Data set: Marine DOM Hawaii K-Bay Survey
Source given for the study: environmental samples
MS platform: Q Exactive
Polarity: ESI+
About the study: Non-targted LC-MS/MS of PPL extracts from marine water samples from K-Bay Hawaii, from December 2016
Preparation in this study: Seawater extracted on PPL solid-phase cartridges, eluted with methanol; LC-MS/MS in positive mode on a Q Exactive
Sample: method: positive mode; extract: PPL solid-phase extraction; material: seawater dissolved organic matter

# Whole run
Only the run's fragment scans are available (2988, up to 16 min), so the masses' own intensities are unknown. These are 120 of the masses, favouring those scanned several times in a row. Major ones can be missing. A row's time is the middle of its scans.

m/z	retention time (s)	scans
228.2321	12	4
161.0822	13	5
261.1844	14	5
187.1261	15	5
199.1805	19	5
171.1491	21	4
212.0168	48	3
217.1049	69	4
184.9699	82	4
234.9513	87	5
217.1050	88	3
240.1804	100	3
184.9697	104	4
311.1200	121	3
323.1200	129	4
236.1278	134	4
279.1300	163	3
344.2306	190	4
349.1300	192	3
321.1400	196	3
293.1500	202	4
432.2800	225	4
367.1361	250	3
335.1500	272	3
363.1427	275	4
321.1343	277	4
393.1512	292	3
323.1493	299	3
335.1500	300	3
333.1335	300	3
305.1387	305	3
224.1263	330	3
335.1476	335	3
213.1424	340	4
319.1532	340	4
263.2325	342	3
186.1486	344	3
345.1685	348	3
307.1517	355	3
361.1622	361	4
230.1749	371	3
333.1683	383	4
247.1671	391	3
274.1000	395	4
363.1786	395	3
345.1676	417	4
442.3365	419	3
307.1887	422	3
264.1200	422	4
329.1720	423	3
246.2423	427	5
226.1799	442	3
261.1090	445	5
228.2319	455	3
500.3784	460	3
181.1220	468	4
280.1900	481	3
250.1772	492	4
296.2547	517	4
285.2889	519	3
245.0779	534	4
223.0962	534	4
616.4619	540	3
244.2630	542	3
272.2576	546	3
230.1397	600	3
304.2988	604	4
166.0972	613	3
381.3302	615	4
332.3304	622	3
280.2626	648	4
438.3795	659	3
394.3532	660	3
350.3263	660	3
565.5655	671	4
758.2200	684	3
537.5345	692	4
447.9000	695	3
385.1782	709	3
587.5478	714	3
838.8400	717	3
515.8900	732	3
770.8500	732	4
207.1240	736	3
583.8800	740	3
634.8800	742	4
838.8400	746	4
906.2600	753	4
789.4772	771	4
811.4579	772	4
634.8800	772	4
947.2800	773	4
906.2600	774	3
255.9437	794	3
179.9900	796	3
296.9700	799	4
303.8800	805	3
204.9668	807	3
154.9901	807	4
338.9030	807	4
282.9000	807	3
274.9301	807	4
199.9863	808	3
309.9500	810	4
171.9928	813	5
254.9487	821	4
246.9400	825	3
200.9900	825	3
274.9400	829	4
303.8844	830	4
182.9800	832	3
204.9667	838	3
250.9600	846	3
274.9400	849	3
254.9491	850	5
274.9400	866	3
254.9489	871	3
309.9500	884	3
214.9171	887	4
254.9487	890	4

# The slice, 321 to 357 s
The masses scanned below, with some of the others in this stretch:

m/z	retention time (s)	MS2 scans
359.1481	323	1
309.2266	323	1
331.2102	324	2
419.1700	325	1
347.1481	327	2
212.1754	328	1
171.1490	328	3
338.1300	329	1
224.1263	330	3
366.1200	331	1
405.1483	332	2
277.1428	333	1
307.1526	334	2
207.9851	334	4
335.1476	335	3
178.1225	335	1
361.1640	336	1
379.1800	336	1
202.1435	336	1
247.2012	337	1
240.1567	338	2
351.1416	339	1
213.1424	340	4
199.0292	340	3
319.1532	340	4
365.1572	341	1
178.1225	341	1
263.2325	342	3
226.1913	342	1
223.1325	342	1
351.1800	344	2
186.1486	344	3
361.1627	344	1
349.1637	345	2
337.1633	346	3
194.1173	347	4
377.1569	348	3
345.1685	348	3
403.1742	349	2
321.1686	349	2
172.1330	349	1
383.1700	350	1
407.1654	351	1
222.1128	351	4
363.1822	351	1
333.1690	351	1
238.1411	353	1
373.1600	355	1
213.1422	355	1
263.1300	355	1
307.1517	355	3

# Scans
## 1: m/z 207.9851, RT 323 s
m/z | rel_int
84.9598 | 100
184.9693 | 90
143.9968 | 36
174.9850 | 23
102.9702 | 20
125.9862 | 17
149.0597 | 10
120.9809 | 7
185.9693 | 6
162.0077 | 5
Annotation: Likely inorganic or metal-containing ion. Estimated probability 0.80.

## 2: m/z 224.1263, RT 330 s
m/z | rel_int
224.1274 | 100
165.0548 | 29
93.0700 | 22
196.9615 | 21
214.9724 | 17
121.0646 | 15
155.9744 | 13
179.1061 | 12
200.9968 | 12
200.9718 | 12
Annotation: Best ion formula, uncertain: C12H18NO3+.

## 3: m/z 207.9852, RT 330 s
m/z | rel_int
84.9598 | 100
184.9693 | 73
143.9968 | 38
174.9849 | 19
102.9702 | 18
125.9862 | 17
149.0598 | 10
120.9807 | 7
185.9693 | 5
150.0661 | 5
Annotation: Likely inorganic or metal-containing ion. Estimated probability 0.80.

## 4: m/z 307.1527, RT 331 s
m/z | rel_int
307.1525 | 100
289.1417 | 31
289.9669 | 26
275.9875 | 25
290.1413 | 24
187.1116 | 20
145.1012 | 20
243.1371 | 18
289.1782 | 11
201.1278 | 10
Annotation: Best ion formula, uncertain: C17H23O5+. Estimated probability 0.87. Likely class: Prenol lipids.
Peak assignments:
- m/z 307.1525 C17H23O5+ precursor
- m/z 243.1371 C16H19O2+ (CH2O2 + H2O lost)
- m/z 201.1278 C14H17O+
- m/z 187.1116 C13H15O+
- m/z 145.1012 C11H13+
Chance of each structure for C17H22O5 [M+H]+:
- Tenulin, CC1CC2OC(=O)C3(C)C2C(OC3(C)O)C2(C)C(=O)C=CC12 (30%)
- Heleniamarin, CC1CC2OC(=O)C3(C)C2C(OC3(C)O)C2(C)C(=O)CC=C12 (3%)
- none of these (67%)

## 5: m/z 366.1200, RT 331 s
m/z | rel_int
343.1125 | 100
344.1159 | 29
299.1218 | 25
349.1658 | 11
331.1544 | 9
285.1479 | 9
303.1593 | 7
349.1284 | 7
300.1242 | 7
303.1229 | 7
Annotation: Likely metal adduct ion. Estimated probability 0.52.

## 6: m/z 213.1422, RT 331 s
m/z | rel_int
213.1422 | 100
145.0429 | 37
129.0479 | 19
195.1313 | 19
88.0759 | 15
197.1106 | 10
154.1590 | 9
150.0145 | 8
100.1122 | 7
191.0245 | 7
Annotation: Losses from the precursor: H2O to 195.1313. By mass alone: 154.1590 C10H20N+, 100.1122 C6H14N+. No formula scored well. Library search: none.

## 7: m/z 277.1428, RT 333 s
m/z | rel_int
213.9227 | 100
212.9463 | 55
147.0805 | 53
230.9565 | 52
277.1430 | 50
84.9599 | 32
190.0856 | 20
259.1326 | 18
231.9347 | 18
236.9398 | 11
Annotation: Best ion formula, uncertain: C16H21O4+. This scan alone may not settle the call. Some main peaks are unassigned, so the spectrum may be mixed.

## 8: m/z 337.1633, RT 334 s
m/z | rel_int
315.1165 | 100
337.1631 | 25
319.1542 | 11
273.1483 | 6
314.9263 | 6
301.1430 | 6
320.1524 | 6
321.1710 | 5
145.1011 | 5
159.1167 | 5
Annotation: Ion C18H25O6+, likely [M+H]+ of C18H24O6; structure open. Some main peaks are unassigned, so the spectrum may be mixed.

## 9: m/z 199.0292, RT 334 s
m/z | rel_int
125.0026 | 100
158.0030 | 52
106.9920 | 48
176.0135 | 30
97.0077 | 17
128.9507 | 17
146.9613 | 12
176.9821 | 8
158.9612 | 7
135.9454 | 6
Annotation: Likely inorganic or metal-containing ion. This scan alone may not settle the call. Estimated probability 0.78.

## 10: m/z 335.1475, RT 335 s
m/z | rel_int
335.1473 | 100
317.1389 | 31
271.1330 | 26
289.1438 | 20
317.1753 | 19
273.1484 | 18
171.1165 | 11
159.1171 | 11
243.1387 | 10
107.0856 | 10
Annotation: Composition C18H23O6+; not identified further. Estimated probability 0.99.
Peak assignments:
- m/z 335.1473 C18H23O6+ precursor
- m/z 317.1389 C18H21O5+ (H2O lost)
- m/z 289.1438 C17H21O4+ (CH2O2 lost)
- m/z 273.1484 C17H21O3+ (CH2O3 lost)
- m/z 271.1330 C17H19O3+ (CH2O2 + H2O lost)
- m/z 243.1387 C16H19O2+ (C2H4O4 lost)
- m/z 171.1165 C13H15+
- m/z 159.1171 C12H15+
- m/z 107.0856 C8H11+

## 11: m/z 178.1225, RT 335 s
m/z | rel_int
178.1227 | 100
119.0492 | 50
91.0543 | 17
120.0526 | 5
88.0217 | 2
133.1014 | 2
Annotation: Composition C11H16NO+; not identified further. Estimated probability 1.00.
Peak assignments:
- m/z 178.1227 C11H16NO+ precursor
- m/z 119.0492 C8H7O+ (C3H9N lost)
- m/z 91.0543 C7H7+ (C4H9NO lost)

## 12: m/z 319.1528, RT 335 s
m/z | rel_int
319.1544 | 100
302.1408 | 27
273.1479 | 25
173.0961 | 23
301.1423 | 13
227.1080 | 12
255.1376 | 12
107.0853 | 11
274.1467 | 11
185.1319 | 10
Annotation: Ion C18H23O5+, likely [M+H]+ of C18H22O5; structure open. Estimated probability 0.76.
Peak assignments:
- m/z 319.1544 C18H23O5+ precursor
- m/z 301.1423 C18H21O4+ (H2O lost)
- m/z 273.1479 C17H21O3+ (CH2O2 lost)
- m/z 255.1376 C17H19O2+ (CH2O2 + H2O lost)
- m/z 185.1319 C14H17+
- m/z 173.0961 C12H13O+
- m/z 107.0853 C8H11+

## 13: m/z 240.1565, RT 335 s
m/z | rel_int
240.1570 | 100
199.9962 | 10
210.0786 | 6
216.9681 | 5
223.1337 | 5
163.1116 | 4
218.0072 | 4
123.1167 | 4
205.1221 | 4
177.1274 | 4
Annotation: No formula scored well. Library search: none.

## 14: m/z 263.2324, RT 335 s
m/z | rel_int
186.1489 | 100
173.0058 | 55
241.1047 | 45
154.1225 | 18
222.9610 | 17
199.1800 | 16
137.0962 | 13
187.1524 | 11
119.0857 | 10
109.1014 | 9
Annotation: No formula scored well. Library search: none.

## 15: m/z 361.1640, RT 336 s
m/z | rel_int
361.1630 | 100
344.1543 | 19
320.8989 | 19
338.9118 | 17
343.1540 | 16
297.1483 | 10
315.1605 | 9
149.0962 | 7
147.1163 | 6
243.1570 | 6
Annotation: Ion C20H25O6+, likely [M+H]+ of C20H24O6; structure open. Estimated probability 0.76.
Peak assignments:
- m/z 361.1630 C20H25O6+ precursor
- m/z 343.1540 C20H23O5+ (H2O lost)
- m/z 315.1605 C19H23O4+ (CH2O2 lost)
- m/z 297.1483 C19H21O3+ (CH2O2 + H2O lost)
- m/z 149.0962 C10H13O+
- m/z 147.1163 C11H15+

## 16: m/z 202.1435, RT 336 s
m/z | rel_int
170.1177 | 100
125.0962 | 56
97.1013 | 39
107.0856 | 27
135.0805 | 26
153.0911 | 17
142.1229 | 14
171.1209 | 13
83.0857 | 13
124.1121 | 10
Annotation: Ion C10H20NO3+, likely [M+H]+ of C10H19NO3; structure open. Estimated probability 0.99. Likely class: Fatty Acyls.
Peak assignments:
- m/z 170.1177 C9H16NO2+ (CH4O lost)
- m/z 153.0911 C9H13O2+
- m/z 142.1229 C8H16NO+ (C2H4O2 lost)
- m/z 135.0805 C9H11O+
- m/z 125.0962 C8H13O+ (C2H7NO2 lost)
- m/z 124.1121 C8H14N+ (C2H6O3 lost)
- m/z 107.0856 C8H11+
- m/z 97.1013 C7H13+
- m/z 83.0857 C6H11+
Chance of each structure for C10H19NO3 [M+H]+:
- methyl 9-amino-9-oxononanoate, COC(=O)CCCCCCCC(N)=O (42%)
- 10-amino-10-oxodecanoic acid, NC(=O)CCCCCCCCC(=O)O (3%)
- 8-amino-3,6-dimethyl-8-oxooctanoic acid, CC(CCC(C)CC(=O)O)CC(N)=O (3%)
- none of these (52%)

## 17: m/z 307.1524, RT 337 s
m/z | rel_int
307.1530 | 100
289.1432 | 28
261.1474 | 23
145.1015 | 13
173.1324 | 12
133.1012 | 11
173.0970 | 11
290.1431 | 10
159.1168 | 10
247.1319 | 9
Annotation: Ion C17H23O5+, likely [M+H]+ of C17H22O5; structure open. Estimated probability 0.75.
Peak assignments:
- m/z 307.1530 C17H23O5+ precursor
- m/z 289.1432 C17H21O4+ (H2O lost)
- m/z 261.1474 C16H21O3+ (CH2O2 lost)
- m/z 247.1319 C15H19O3+ (C2H4O2 lost)
- m/z 173.1324 C13H17+
- m/z 173.0970 C12H13O+
- m/z 159.1168 C12H15+
- m/z 145.1015 C11H13+
- m/z 133.1012 C10H13+

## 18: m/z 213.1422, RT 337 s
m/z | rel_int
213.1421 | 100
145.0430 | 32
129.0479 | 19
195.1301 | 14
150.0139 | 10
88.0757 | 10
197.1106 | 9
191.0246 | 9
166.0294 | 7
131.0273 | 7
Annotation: No formula scored well. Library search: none.

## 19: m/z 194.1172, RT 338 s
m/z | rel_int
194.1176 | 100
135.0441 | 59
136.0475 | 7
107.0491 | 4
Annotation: Composition C11H16NO2+; not identified further. Estimated probability 0.99.
Peak assignments:
- m/z 194.1176 C11H16NO2+ precursor
- m/z 135.0441 C8H7O2+ (C3H9N lost)
- m/z 107.0491 C7H7O+ (C4H9NO lost)

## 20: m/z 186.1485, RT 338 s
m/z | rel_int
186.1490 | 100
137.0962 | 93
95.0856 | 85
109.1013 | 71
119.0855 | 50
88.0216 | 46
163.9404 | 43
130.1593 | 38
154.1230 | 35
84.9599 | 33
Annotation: Ion C10H20NO2+, likely [M+H]+ of C10H19NO2; structure open. Estimated probability 0.93.
Peak assignments:
- m/z 186.1490 C10H20NO2+ precursor
- m/z 154.1230 C9H16NO+ (CH4O lost)
- m/z 137.0962 C9H13O+
- m/z 130.1593 C8H20N+ (C2O2 lost)
- m/z 119.0855 C9H11+
- m/z 109.1013 C8H13+ (C2H7NO2 lost)
- m/z 95.0856 C7H11+ (C3H9NO2 lost)
Chance of each structure for C10H19NO2 [M+H]+:
- methyl 2-[1-(aminomethyl)cyclohexyl]acetate, COC(=O)CC1(CN)CCCCC1 (47%)
- none of these (53%)

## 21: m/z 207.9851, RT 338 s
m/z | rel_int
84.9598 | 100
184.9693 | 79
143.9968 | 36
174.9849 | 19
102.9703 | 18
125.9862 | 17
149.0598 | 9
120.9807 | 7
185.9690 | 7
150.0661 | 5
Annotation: Likely inorganic or metal-containing ion. Estimated probability 0.80.

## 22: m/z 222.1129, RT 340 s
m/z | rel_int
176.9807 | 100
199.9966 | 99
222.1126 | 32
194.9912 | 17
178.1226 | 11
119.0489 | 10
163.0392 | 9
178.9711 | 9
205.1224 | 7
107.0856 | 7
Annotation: Composition C12H16NO3+; not identified further. This scan alone may not settle the call. Some main peaks are unassigned, so the spectrum may be mixed.

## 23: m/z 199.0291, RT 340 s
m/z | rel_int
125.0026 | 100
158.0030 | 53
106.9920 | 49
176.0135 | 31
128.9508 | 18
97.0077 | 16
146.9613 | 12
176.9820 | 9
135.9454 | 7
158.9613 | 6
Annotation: Likely inorganic or metal-containing ion. This scan alone may not settle the call. Estimated probability 0.78.

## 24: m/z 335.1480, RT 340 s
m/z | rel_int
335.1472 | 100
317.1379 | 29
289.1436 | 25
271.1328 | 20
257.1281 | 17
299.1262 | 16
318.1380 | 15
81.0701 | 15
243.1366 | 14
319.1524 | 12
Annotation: Ion C18H23O6+, likely [M+H]+ of C18H22O6; structure open. Estimated probability 0.79.
Peak assignments:
- m/z 335.1472 C18H23O6+ precursor
- m/z 317.1379 C18H21O5+ (H2O lost)
- m/z 289.1436 C17H21O4+ (CH2O2 lost)
- m/z 271.1328 C17H19O3+ (CH2O2 + H2O lost)
- m/z 81.0701 C6H9+

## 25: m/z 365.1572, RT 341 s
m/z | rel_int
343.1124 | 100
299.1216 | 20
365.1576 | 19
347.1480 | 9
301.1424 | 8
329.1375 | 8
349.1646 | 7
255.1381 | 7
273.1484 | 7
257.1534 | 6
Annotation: Best ion formula, uncertain: C19H25O7+. Some main peaks are unassigned, so the spectrum may be mixed.

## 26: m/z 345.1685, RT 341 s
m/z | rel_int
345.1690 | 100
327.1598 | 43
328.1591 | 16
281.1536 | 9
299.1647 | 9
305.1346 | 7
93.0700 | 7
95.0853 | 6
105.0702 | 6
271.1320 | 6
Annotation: Composition C20H25O5+; not identified further. Estimated probability 0.99.
Peak assignments:
- m/z 345.1690 C20H25O5+ precursor
- m/z 327.1598 C20H23O4+ (H2O lost)
- m/z 299.1647 C19H23O3+ (CH2O2 lost)
- m/z 281.1536 C19H21O2+ (CH2O2 + H2O lost)
- m/z 271.1320 C17H19O3+ (C3H6O2 lost)
- m/z 105.0702 C8H9+
- m/z 95.0853 C7H11+
- m/z 93.0700 C7H9+
Chance of each structure for C20H24O5 [M+H]+:
- CC1CC2(C)C(CC3OC34C(C)C3(C)OC3C3OC324)C2=C1C(=O)OC2 (20%)
- CC(C)C1CC2OC23C2(C)CCC4=C(COC4=O)C2CC2OC23C1=O (12%)
- CC1C2OC(C3=CCOC3=O)CC1(C)C1CCC=C3C(=O)OC2C31C (9%)
- CC1C2OC(C3=CC(=O)OC3)CC1(C)C1CCC=C3C(=O)OC2C31C (5%)
- none of these (54%)

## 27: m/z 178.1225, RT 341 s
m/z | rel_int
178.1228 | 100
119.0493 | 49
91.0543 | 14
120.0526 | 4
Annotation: Composition C11H16NO+; not identified further. Estimated probability 1.00.
Peak assignments:
- m/z 178.1228 C11H16NO+ precursor
- m/z 119.0493 C8H7O+ (C3H9N lost)
- m/z 91.0543 C7H7+ (C4H9NO lost)

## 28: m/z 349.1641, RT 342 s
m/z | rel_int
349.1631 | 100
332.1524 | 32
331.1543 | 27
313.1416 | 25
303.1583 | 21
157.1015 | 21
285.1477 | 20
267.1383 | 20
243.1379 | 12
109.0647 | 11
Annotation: Ion C19H25O6+, likely [M+H]+ of C19H24O6; structure open. Estimated probability 0.84.
Peak assignments:
- m/z 349.1631 C19H25O6+ precursor
- m/z 331.1543 C19H23O5+ (H2O lost)
- m/z 303.1583 C18H23O4+ (CH2O2 lost)
- m/z 285.1477 C18H21O3+ (CH2O2 + H2O lost)
- m/z 267.1383 C18H19O2+
- m/z 243.1379 C16H19O2+
- m/z 157.1015 C12H13+
- m/z 109.0647 C7H9O+
Chance of each structure for C19H24O6 [M+H]+:
- Abyssomicin I, CC1CCC(=O)C2=C3OC4(C)C(C)CC3(OC2=O)C(C=CC1O)C4O (6%)
- C=C(C)C1CC=C2C(=O)OC(CC3(C)CC(=O)C(CC(=O)C1)O3)C2O (5%)
- Eurycomalactone, CC1=CC(=O)C(O)C2(C)C1CC(=O)C1(C)C3C(=O)OC(C3C)C(O)C12 (4%)
- Abybetaomicin D, CC1CC(C)C(O)=C2C(=O)OC34CC(C)C5OC23C(CC4C5O)C1=O (3%)
- none of these (82%)

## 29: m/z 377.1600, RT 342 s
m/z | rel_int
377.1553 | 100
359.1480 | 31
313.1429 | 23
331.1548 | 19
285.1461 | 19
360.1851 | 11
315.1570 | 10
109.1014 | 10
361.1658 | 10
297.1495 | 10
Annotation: Losses from the precursor: CH2O2 to 331.1548. By mass alone: 109.1014 C8H13+. No formula scored well. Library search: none.

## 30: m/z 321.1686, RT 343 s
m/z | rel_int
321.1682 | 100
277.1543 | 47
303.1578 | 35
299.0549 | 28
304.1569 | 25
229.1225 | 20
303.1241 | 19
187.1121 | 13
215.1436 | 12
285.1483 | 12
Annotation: Ion C18H25O5+, likely [M+H]+ of C18H24O5; structure open. Estimated probability 0.84.
Peak assignments:
- m/z 321.1682 C18H25O5+ precursor
- m/z 303.1578 C18H23O4+ (H2O lost)
- m/z 285.1483 C18H21O3+ (2 H2O lost)
- m/z 229.1225 C15H17O2+ (C3H8O3 lost)
- m/z 215.1436 C15H19O+
- m/z 187.1121 C13H15O+

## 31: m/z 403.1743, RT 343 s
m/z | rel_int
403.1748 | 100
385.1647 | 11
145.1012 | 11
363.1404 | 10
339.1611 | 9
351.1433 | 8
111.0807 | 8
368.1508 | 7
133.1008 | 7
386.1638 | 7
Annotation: Composition C22H27O7+; not identified further. Estimated probability 0.95.
Peak assignments:
- m/z 403.1748 C22H27O7+ precursor
- m/z 385.1647 C22H25O6+ (H2O lost)
- m/z 351.1433 C18H23O7+ (C4H4 lost)
- m/z 145.1012 C11H13+
- m/z 133.1008 C10H13+
- m/z 111.0807 C7H11O+

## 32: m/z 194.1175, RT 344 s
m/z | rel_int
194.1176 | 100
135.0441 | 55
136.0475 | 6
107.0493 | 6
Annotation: Composition C11H16NO2+; not identified further. Estimated probability 0.99.
Peak assignments:
- m/z 194.1176 C11H16NO2+ precursor
- m/z 135.0441 C8H7O2+ (C3H9N lost)
- m/z 107.0493 C7H7O+ (C4H9NO lost)

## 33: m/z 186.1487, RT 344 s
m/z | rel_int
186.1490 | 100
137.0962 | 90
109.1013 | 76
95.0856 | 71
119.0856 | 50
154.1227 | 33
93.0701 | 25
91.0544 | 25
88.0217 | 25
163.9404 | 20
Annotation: Ion C10H20NO2+, likely [M+H]+ of C10H19NO2; structure open. Estimated probability 0.93.
Peak assignments:
- m/z 186.1490 C10H20NO2+ precursor
- m/z 154.1227 C9H16NO+ (CH4O lost)
- m/z 137.0962 C9H13O+
- m/z 119.0856 C9H11+
- m/z 109.1013 C8H13+ (C2H7NO2 lost)
- m/z 95.0856 C7H11+ (C3H9NO2 lost)
- m/z 93.0701 C7H9+
- m/z 91.0544 C7H7+
Chance of each structure for C10H19NO2 [M+H]+:
- methyl 2-[1-(aminomethyl)cyclohexyl]acetate, COC(=O)CC1(CN)CCCCC1 (47%)
- none of these (53%)

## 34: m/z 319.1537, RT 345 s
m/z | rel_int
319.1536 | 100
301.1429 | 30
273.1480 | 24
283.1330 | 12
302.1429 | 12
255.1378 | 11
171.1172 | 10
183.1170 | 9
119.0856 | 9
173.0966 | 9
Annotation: Composition C18H23O5+; not identified further. Estimated probability 0.99.
Peak assignments:
- m/z 319.1536 C18H23O5+ precursor
- m/z 301.1429 C18H21O4+ (H2O lost)
- m/z 283.1330 C18H19O3+ (2 H2O lost)
- m/z 273.1480 C17H21O3+ (CH2O2 lost)
- m/z 255.1378 C17H19O2+ (CH2O2 + H2O lost)
- m/z 183.1170 C14H15+
- m/z 173.0966 C12H13O+
- m/z 171.1172 C13H15+
- m/z 119.0856 C9H11+

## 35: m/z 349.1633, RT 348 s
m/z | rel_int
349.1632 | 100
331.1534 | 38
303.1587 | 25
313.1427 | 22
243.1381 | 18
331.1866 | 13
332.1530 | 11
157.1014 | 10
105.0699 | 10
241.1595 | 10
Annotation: Composition C19H25O6+; not identified further. Estimated probability 0.99.
Peak assignments:
- m/z 349.1632 C19H25O6+ precursor
- m/z 331.1534 C19H23O5+ (H2O lost)
- m/z 313.1427 C19H21O4+ (2 H2O lost)
- m/z 303.1587 C18H23O4+ (CH2O2 lost)
- m/z 243.1381 C16H19O2+
- m/z 241.1595 C17H21O+
- m/z 157.1014 C12H13+
- m/z 105.0699 C8H9+

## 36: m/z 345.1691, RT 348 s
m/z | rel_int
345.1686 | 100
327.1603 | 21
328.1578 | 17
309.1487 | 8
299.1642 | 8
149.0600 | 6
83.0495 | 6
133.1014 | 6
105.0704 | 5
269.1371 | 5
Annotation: Composition C20H25O5+; not identified further. Estimated probability 0.99.
Peak assignments:
- m/z 345.1686 C20H25O5+ precursor
- m/z 327.1603 C20H23O4+ (H2O lost)
- m/z 309.1487 C20H21O3+ (2 H2O lost)
- m/z 299.1642 C19H23O3+ (CH2O2 lost)
- m/z 269.1371 C14H21O5+ (C6H4 lost)
- m/z 149.0600 C9H9O2+
- m/z 133.1014 C10H13+
- m/z 105.0704 C8H9+
- m/z 83.0495 C5H7O+
Chance of each structure for C20H24O5 [M+H]+:
- CC(C)C1CC2OC23C2(C)CCC4=C(COC4=O)C2CC2OC23C1=O (15%)
- none of these (85%)

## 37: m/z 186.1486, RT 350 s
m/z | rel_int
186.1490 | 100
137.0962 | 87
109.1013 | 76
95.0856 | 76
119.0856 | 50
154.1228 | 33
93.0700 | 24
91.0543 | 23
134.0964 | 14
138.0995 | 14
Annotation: Composition C10H20NO2+; not identified further. Estimated probability 1.00.
Peak assignments:
- m/z 186.1490 C10H20NO2+ precursor
- m/z 154.1228 C9H16NO+ (CH4O lost)
- m/z 137.0962 C9H13O+
- m/z 134.0964 C9H12N+
- m/z 119.0856 C9H11+
- m/z 109.1013 C8H13+ (C2H7NO2 lost)
- m/z 95.0856 C7H11+ (C3H9NO2 lost)
- m/z 93.0700 C7H9+
- m/z 91.0543 C7H7+

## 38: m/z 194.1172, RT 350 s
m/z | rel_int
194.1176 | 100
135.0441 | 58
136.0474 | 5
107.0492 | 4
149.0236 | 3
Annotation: Composition C11H16NO2+; not identified further. Estimated probability 0.99.
Peak assignments:
- m/z 194.1176 C11H16NO2+ precursor
- m/z 135.0441 C8H7O2+ (C3H9N lost)
- m/z 107.0492 C7H7O+ (C4H9NO lost)

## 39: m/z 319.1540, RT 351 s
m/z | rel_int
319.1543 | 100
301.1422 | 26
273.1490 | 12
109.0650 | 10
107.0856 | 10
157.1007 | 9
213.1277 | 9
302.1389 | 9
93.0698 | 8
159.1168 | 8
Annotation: Composition C18H23O5+; not identified further. Estimated probability 0.99.
Peak assignments:
- m/z 319.1543 C18H23O5+ precursor
- m/z 301.1422 C18H21O4+ (H2O lost)
- m/z 273.1490 C17H21O3+ (CH2O2 lost)
- m/z 213.1277 C15H17O+
- m/z 159.1168 C12H15+
- m/z 157.1007 C12H13+
- m/z 109.0650 C7H9O+
- m/z 107.0856 C8H11+
- m/z 93.0698 C7H9+

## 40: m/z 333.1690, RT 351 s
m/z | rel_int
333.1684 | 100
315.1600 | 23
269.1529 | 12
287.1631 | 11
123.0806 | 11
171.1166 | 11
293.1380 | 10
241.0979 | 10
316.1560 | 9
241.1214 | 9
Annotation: Composition C19H25O5+; not identified further. Estimated probability 0.99.
Peak assignments:
- m/z 333.1684 C19H25O5+ precursor
- m/z 315.1600 C19H23O4+ (H2O lost)
- m/z 293.1380 C16H21O5+ (C3H4 lost)
- m/z 287.1631 C18H23O3+ (CH2O2 lost)
- m/z 269.1529 C18H21O2+ (CH2O2 + H2O lost)
- m/z 241.1214 C16H17O2+ (C3H8O3 lost)
- m/z 171.1166 C13H15+
- m/z 123.0806 C8H11O+

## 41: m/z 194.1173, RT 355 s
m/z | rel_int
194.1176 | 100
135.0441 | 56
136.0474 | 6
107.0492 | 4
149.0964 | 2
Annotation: Composition C11H16NO2+; not identified further. Estimated probability 0.99.
Peak assignments:
- m/z 194.1176 C11H16NO2+ precursor
- m/z 135.0441 C8H7O2+ (C3H9N lost)
- m/z 107.0492 C7H7O+ (C4H9NO lost)

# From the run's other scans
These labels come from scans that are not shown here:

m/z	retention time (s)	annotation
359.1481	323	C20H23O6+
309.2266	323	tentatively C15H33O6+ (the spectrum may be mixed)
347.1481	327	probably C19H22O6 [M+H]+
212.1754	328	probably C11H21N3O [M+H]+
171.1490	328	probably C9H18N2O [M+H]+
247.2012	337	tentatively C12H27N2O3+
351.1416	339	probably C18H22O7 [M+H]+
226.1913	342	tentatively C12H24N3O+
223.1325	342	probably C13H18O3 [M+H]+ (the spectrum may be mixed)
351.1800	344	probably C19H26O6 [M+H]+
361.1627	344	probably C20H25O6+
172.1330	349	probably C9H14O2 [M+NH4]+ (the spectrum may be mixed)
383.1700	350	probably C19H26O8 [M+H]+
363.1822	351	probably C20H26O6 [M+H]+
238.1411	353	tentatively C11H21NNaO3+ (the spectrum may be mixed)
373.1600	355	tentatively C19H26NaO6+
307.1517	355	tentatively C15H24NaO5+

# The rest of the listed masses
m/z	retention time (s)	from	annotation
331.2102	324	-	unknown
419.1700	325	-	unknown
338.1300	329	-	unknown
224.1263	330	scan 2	tentatively C12H18NO3+
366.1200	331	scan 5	probably a metal adduct ion
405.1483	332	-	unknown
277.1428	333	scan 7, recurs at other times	tentatively C16H21O4+ (the spectrum may be mixed) (perhaps background, or a peak's tail)
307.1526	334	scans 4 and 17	probably C17H22O5 [M+H]+
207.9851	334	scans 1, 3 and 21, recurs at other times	probably an inorganic or metal-containing ion (perhaps background, or a peak's tail)
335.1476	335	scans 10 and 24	probably C18H22O6 [M+H]+
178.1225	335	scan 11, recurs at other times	C11H16NO+ (perhaps background, or a peak's tail)
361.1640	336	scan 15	probably C20H24O6 [M+H]+
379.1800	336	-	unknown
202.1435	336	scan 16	probably C10H19NO3 [M+H]+
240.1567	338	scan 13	unknown
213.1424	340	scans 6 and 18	unknown
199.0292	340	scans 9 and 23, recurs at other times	probably an inorganic or metal-containing ion (perhaps background, or a peak's tail)
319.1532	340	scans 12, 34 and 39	probably C18H22O5 [M+H]+
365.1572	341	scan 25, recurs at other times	tentatively C19H25O7+ (the spectrum may be mixed) (perhaps background, or a peak's tail)
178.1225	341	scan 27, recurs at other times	C11H16NO+ (perhaps background, or a peak's tail)
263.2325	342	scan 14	unknown
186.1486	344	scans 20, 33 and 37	probably C10H19NO2 [M+H]+
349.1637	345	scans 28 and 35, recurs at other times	probably C19H24O6 [M+H]+ (perhaps background, or a peak's tail)
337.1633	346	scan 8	probably C18H24O6 [M+H]+ (the spectrum may be mixed)
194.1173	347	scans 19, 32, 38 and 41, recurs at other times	C11H16NO2+ (perhaps background, or a peak's tail)
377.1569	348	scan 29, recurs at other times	unknown (perhaps background, or a peak's tail)
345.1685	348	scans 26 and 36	C20H25O5+
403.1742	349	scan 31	C22H27O7+
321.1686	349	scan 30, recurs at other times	probably C18H24O5 [M+H]+ (perhaps background, or a peak's tail)
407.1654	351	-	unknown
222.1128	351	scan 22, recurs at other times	probably C12H16NO3+ (the spectrum may be mixed) (perhaps background, or a peak's tail)
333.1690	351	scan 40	C19H25O5+
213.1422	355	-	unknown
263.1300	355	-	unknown